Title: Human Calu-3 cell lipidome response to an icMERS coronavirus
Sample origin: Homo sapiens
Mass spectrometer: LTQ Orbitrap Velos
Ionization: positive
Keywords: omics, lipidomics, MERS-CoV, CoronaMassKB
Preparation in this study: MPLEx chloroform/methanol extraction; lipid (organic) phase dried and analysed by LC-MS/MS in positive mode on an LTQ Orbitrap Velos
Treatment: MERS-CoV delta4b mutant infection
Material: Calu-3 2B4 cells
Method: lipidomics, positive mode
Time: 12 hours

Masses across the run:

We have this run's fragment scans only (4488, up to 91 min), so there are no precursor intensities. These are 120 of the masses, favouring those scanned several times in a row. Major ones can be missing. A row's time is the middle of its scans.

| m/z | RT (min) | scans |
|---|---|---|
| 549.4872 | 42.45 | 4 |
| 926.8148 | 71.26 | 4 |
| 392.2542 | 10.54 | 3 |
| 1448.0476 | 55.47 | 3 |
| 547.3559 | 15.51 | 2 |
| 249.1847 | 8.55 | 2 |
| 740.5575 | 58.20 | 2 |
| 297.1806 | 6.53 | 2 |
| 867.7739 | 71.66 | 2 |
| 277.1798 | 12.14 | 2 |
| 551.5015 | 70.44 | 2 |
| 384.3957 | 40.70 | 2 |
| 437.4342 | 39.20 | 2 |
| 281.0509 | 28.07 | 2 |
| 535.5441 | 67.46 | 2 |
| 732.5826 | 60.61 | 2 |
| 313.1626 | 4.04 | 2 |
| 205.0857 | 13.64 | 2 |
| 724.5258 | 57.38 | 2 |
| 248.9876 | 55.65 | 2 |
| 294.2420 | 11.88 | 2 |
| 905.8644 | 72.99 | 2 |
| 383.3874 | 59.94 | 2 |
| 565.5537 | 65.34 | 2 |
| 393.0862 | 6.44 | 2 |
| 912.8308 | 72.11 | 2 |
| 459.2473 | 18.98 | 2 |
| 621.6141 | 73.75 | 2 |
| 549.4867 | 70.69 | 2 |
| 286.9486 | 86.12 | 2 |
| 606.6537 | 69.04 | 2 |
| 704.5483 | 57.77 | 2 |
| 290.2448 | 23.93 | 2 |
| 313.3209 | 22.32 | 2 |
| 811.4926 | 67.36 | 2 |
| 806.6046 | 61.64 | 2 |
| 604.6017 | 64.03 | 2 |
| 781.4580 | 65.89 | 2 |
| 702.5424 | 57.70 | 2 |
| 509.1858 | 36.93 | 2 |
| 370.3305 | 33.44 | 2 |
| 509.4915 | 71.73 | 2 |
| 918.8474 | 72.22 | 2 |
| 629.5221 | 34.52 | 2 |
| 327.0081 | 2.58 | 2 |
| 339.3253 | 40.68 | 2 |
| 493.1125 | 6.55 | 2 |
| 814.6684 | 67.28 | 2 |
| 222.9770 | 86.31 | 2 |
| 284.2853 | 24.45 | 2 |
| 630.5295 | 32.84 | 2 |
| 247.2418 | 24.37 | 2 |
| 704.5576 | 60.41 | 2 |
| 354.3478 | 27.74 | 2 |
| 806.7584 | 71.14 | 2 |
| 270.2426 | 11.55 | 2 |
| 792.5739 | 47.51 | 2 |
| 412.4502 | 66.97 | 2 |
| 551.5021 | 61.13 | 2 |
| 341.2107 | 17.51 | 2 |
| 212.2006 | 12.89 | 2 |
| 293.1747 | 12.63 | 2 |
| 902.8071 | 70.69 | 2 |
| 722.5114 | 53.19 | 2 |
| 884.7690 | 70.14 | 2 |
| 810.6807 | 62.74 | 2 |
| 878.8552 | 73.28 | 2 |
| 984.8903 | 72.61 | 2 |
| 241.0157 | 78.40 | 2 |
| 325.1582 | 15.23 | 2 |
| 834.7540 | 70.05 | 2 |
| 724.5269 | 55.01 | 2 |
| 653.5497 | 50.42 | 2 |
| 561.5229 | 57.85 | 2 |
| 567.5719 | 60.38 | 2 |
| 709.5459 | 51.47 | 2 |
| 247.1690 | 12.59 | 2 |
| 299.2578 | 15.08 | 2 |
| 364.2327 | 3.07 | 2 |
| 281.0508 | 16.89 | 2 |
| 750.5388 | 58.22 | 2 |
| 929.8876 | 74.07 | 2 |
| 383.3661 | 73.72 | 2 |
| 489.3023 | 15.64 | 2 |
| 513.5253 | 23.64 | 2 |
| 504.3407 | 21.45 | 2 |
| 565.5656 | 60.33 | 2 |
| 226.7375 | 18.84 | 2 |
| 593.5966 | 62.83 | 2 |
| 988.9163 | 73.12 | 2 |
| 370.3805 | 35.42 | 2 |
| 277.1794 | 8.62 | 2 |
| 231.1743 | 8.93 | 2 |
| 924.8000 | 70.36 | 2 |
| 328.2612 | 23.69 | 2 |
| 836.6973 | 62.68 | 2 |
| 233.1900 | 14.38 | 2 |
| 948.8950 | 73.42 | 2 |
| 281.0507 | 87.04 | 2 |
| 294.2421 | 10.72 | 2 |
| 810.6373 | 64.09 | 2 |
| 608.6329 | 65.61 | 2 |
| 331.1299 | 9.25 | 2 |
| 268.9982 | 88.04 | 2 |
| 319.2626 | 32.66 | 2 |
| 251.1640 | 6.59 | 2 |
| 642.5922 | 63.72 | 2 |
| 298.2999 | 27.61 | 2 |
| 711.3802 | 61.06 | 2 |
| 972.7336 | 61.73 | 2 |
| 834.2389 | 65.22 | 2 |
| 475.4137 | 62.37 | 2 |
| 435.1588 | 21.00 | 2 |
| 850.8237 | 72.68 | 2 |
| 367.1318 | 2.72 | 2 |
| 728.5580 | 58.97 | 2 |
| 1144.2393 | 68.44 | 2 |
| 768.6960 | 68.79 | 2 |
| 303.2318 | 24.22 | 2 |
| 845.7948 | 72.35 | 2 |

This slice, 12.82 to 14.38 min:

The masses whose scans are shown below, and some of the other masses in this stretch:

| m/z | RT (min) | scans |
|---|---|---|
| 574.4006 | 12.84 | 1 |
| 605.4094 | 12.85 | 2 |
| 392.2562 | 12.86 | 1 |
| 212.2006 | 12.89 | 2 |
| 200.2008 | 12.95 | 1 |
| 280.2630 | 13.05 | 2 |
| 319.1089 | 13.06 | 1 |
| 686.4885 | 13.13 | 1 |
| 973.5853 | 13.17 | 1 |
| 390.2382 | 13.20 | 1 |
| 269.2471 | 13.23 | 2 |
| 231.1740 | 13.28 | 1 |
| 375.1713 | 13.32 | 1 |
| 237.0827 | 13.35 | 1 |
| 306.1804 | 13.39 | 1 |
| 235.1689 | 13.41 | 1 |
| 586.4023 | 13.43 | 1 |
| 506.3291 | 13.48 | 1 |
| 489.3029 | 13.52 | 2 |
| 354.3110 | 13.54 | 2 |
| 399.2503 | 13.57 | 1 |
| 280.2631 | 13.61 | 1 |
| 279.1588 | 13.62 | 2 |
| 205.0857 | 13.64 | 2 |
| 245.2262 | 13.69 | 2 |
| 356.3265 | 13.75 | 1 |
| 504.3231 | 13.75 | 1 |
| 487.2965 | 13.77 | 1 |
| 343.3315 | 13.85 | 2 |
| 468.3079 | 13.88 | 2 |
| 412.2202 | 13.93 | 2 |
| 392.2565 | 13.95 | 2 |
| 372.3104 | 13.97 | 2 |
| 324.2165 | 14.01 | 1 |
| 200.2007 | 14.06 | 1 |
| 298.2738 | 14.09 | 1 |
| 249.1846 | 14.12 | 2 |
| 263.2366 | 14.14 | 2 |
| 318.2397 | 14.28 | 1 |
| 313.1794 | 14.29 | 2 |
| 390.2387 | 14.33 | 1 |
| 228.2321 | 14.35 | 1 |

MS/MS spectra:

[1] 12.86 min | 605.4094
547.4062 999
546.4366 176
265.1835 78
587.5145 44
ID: Candidate ion formulas, none certain: C41H53N2O2+, score 0.09.

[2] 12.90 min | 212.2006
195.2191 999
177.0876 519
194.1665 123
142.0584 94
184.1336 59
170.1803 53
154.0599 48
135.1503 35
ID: Best ion formula, uncertain: C13H26NO+. Some main peaks are unassigned, so the spectrum may be mixed.

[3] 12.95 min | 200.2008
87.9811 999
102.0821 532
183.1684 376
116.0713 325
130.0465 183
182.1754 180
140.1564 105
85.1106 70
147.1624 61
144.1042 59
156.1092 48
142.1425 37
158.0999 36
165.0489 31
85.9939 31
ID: Best ion formula, uncertain: C12H26NO+.

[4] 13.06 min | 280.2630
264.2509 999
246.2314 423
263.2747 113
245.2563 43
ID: Ion formula C18H34NO+; adduct and structure open. This scan alone may not settle the call. Some main peaks are unassigned, so the spectrum may be mixed.

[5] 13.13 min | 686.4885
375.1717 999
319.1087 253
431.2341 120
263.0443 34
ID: Candidate ion formulas, none certain: C43H64N3O4+, score 0.25.

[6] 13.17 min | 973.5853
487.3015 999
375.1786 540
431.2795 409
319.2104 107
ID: Best ion formula, uncertain: C58H87O8P2+. Another ion of the same compound would help confirm this.
Annotated peaks: 431.2795 C26H39O5+ | 487.3015 C36H39O+

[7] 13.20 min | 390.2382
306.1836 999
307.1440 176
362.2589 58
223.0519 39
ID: Ion C21H32N3O4+, likely [M+H]+ of C21H31N3O4; structure open. This scan alone may not settle the call.
Annotated peaks: 306.1836 C18H26O4+•

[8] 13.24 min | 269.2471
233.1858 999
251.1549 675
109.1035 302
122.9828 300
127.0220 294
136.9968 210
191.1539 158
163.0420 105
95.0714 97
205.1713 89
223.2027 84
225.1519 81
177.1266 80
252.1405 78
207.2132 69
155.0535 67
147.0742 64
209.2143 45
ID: Ion formula C17H33O2+; adduct and structure open. This scan alone may not settle the call. Some main peaks are unassigned, so the spectrum may be mixed.

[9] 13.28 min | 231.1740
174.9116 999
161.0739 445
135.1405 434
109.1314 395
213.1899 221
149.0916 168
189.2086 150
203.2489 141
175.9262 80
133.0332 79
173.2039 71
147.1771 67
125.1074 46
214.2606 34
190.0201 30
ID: Ion formula C16H23O+; adduct and structure open. This scan alone may not settle the call. Some main peaks are unassigned, so the spectrum may be mixed.

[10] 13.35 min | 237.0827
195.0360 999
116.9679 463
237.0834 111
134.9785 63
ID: Likely inorganic or metal-containing ion.

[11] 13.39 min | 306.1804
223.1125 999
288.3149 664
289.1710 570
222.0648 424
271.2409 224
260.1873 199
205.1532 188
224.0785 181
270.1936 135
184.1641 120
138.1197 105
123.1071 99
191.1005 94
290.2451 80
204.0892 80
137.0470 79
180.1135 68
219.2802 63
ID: Best ion formula, uncertain: C16H24N3O3+. This scan alone may not settle the call.

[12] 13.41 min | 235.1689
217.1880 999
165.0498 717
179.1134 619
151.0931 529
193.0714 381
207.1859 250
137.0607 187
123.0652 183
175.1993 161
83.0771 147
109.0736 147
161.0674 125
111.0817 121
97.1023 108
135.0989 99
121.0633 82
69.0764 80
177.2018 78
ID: Ion formula C15H23O2+; adduct and structure open. This scan alone may not settle the call. Some main peaks are unassigned, so the spectrum may be mixed.

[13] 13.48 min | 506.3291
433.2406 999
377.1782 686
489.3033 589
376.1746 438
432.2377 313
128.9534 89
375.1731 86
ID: Neutral losses: NH3 to 489.3033. Candidate ion formulas, none certain: C29H48NO4S+, score 0.47.

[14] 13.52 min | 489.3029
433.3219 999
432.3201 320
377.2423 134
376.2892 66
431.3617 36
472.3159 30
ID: Best ion formula, uncertain: C29H44O4P+. What was isolated is the M+2 isotope of that ion.

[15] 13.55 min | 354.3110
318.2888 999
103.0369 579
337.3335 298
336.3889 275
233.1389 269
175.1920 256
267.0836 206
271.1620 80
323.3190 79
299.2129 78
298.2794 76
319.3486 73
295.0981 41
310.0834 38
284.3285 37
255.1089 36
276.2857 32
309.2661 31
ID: Likely siloxane background ion. This scan alone may not settle the call.

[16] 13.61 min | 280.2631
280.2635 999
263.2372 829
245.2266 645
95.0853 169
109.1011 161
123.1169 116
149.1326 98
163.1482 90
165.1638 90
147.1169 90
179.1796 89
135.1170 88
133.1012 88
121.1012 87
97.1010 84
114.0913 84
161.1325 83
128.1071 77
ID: A weak lead: FA 18:2 amide, C18H33NO, [M+H]+.
Annotated peaks: 95.0853 C7H11+ | 97.1010 C7H13+ | 109.1011 C8H13+ | 114.0913 C6H12NO+ | 121.1012 C9H13+ | 123.1169 C9H15+ | 128.1071 C7H14NO+ | 133.1012 C10H13+ | 135.1170 C10H15+ | 147.1169 C11H15+ | 149.1326 C11H17+ | 163.1482 C12H19+ | 165.1638 C12H21+ | 179.1796 C13H23+ | 245.2266 C18H29+ (loss of H2O + NH3) | 263.2372 C18H31O+ (loss of NH3) | 280.2635 C18H34NO+ precursor

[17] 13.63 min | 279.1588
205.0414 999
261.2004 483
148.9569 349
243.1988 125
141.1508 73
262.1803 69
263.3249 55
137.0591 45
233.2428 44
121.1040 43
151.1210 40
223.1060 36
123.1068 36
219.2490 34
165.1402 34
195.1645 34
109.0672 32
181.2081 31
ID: Ion formula C16H23O4+; adduct and structure open. This scan alone may not settle the call. Some main peaks are unassigned, so the spectrum may be mixed.

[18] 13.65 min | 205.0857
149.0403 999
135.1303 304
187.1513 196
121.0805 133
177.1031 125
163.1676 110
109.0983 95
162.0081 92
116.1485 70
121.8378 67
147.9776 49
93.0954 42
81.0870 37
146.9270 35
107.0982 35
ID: Ion formula C12H13O3+; adduct and structure open. This scan alone may not settle the call. Some main peaks are unassigned, so the spectrum may be mixed.

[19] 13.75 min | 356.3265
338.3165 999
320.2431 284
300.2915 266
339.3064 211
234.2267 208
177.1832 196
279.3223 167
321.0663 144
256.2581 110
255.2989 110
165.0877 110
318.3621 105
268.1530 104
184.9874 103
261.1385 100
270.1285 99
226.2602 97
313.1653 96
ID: Neutral losses: H2O to 338.3165. Candidate ion formulas, none certain: C20H42N3O2+, score 0.14.

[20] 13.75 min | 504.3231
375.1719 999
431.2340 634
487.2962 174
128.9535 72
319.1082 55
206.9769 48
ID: Best ion formula, uncertain: C29H47NO4P+.
Annotated peaks: 319.1082 C17H20O4P+ | 375.1719 C21H28O4P+ | 431.2340 C25H36O4P+ (loss of C4H11N) | 487.2962 C29H44O4P+ (loss of NH3)
Structure candidates for C29H43O4P [M+NH4]+, most likely first: CC(C)(C)c1cc2c(c(C(C)(C)C)c1)OP(=O)(O)Oc1c(cc(C(C)(C)C)cc1C(C)(C)C)C2 (0.47) | other (0.53)

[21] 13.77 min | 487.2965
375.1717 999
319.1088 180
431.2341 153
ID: Tentatively CC(C)(C)c1cc2c(c(C(C)(C)C)c1)OP(=O)(O)Oc1c(cc(C(C)(C)C)cc1C(C)(C)C)C2 (C29H43O4P, [M+H]+). Likely class: Organic phosphoric acids and derivatives.
Annotated peaks: 319.1088 C17H20O4P+ | 375.1717 C21H28O4P+ | 431.2341 C25H36O4P+ (loss of C4H8)
Structure candidates for C29H43O4P [M+H]+, most likely first: CC(C)(C)c1cc2c(c(C(C)(C)C)c1)OP(=O)(O)Oc1c(cc(C(C)(C)C)cc1C(C)(C)C)C2 (0.53) | CC(C)(C)c1ccc2c(C(C)(C)C)c1Cc1c(C(C)(C)C)ccc(c1C(C)(C)C)OP(=O)(O)O2 (0.04) | COP1(=O)Oc2c(cc(C(C)(C)C)cc2C(C)(C)C)-c2cc(C(C)(C)C)cc(C(C)(C)C)c2O1 (0.04) | CC(C)(C)c1cc2c(c(C(C)(C)C)c1)Cc1c(cc(C(C)(C)C)cc1C(C)(C)C)OP(=O)(O)O2 (0.04) | other (0.35)

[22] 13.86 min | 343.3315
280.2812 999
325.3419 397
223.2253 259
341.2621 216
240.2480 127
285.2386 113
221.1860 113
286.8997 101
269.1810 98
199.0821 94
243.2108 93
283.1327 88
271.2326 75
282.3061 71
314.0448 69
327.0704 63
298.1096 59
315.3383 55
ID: Best ion formula, uncertain: C20H43N2O2+. This scan alone may not settle the call. Some main peaks are unassigned, so the spectrum may be mixed.

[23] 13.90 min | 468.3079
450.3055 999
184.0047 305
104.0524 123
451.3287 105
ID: Best ion formula, uncertain: C22H47NO7P+. This scan alone may not settle the call. Some main peaks are unassigned, so the spectrum may be mixed.

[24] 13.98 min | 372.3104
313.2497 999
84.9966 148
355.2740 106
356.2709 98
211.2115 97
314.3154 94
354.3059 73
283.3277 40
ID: Best ion formula, uncertain: C21H42NO4+. Some main peaks are unassigned, so the spectrum may be mixed.

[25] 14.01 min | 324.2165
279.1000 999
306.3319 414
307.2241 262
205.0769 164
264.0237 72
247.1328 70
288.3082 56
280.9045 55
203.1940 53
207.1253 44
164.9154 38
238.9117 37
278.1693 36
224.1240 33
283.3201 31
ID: Best ion formula, uncertain: C18H30NO4+. Some main peaks are unassigned, so the spectrum may be mixed.

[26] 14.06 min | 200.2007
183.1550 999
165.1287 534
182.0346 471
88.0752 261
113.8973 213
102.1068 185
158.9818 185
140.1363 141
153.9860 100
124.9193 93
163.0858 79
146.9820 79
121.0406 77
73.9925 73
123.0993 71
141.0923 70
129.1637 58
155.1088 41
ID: Fragments with one fitting formula: 129.1637 C9H21+, 88.0752 C4H10NO+.

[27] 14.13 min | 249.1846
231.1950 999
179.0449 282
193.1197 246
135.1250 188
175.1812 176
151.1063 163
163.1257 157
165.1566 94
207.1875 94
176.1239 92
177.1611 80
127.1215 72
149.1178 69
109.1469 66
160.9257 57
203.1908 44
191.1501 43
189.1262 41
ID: Ion formula C16H25O2+; adduct and structure open. This scan alone may not settle the call. Some main peaks are unassigned, so the spectrum may be mixed.

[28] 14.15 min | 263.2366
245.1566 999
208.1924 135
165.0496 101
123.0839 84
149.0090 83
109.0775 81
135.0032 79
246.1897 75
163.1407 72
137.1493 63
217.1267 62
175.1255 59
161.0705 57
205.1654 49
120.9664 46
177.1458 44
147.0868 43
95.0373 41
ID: Ion formula C18H31O+; adduct and structure open. This scan alone may not settle the call. Some main peaks are unassigned, so the spectrum may be mixed.

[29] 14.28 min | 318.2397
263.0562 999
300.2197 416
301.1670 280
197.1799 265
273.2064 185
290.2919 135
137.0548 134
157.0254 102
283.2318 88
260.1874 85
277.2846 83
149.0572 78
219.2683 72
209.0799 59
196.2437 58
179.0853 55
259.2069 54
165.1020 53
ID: Ion formula C18H33NNaO2+; adduct and structure open. Another ion of the same compound would help confirm this.

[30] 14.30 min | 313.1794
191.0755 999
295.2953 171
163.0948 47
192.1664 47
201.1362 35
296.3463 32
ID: Best ion formula, uncertain: C20H25O3+. Some main peaks are unassigned, so the spectrum may be mixed.

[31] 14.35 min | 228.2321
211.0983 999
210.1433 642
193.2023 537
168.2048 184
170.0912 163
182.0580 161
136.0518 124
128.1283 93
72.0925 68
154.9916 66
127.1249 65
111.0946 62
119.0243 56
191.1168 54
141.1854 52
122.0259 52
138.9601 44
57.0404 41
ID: Best ion formula, uncertain: C14H30NO+. This scan alone may not settle the call. Some main peaks are unassigned, so the spectrum may be mixed.

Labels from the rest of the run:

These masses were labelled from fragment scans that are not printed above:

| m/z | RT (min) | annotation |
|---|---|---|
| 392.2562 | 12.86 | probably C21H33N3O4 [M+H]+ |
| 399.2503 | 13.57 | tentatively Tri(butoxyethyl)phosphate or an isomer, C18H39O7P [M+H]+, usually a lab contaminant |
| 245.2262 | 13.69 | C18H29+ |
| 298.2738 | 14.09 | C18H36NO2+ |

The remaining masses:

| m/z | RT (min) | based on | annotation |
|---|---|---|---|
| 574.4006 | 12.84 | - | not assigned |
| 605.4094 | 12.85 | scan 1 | not assigned |
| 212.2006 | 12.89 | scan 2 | tentatively C13H26NO+ (the spectrum may be mixed) |
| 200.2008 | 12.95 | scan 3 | tentatively C12H26NO+ |
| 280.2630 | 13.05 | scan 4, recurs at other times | probably C18H34NO+ (the spectrum may be mixed) (perhaps background, or a peak's tail) |
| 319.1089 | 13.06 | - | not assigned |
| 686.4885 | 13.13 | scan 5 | not assigned |
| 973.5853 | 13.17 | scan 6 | tentatively C58H87O8P2+ |
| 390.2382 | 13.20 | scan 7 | probably C21H31N3O4 [M+H]+ |
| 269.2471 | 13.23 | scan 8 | probably C17H33O2+ (the spectrum may be mixed) |
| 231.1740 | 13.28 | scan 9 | probably C16H23O+ (the spectrum may be mixed) |
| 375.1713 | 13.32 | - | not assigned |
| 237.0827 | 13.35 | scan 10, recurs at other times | probably an inorganic or metal-containing ion (perhaps background, or a peak's tail) |
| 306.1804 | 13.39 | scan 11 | tentatively C16H24N3O3+ |
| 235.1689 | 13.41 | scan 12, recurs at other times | probably C15H23O2+ (the spectrum may be mixed) (perhaps background, or a peak's tail) |
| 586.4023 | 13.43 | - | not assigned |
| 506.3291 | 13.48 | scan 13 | not assigned |
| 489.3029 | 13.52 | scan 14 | perhaps an isotope peak of C29H44O4P+ |
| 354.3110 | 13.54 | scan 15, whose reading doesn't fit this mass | not assigned |
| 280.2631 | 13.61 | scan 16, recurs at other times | tentatively FA 18:2 amide, C18H33NO [M+H]+ (perhaps background, or a peak's tail) |
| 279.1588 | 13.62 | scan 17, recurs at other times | probably C16H23O4+ (the spectrum may be mixed) (perhaps background, or a peak's tail) |
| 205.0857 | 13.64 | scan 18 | probably C12H13O3+ (the spectrum may be mixed) |
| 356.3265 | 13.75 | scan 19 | not assigned |
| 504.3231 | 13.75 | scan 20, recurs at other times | tentatively C29H47NO4P+ (perhaps background, or a peak's tail) |
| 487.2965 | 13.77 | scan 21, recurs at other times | tentatively CC(C)(C)c1cc2c(c(C(C)(C)C)c1)OP(=O)(O)Oc1c(cc(C(C)(C)C)cc1C(C)(C)C)C2, C29H43O4P [M+H]+, usually a lab contaminant (perhaps background, or a peak's tail) |
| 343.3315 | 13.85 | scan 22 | tentatively C20H43N2O2+ (the spectrum may be mixed) |
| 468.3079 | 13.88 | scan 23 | tentatively C22H47NO7P+ (the spectrum may be mixed) |
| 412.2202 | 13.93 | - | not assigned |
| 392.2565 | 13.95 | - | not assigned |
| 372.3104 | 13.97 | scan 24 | tentatively C21H42NO4+ (the spectrum may be mixed) |
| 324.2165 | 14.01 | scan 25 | tentatively C18H30NO4+ (the spectrum may be mixed) |
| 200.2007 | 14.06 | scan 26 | not assigned |
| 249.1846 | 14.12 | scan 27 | probably C16H25O2+ (the spectrum may be mixed) |
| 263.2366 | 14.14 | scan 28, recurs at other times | probably C18H31O+ (the spectrum may be mixed) (perhaps background, or a peak's tail) |
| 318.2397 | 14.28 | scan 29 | probably C18H33NNaO2+ |
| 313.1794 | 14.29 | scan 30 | tentatively C20H25O3+ (the spectrum may be mixed) |
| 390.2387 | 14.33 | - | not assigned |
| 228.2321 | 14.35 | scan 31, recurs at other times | tentatively C14H30NO+ (the spectrum may be mixed) (perhaps background, or a peak's tail) |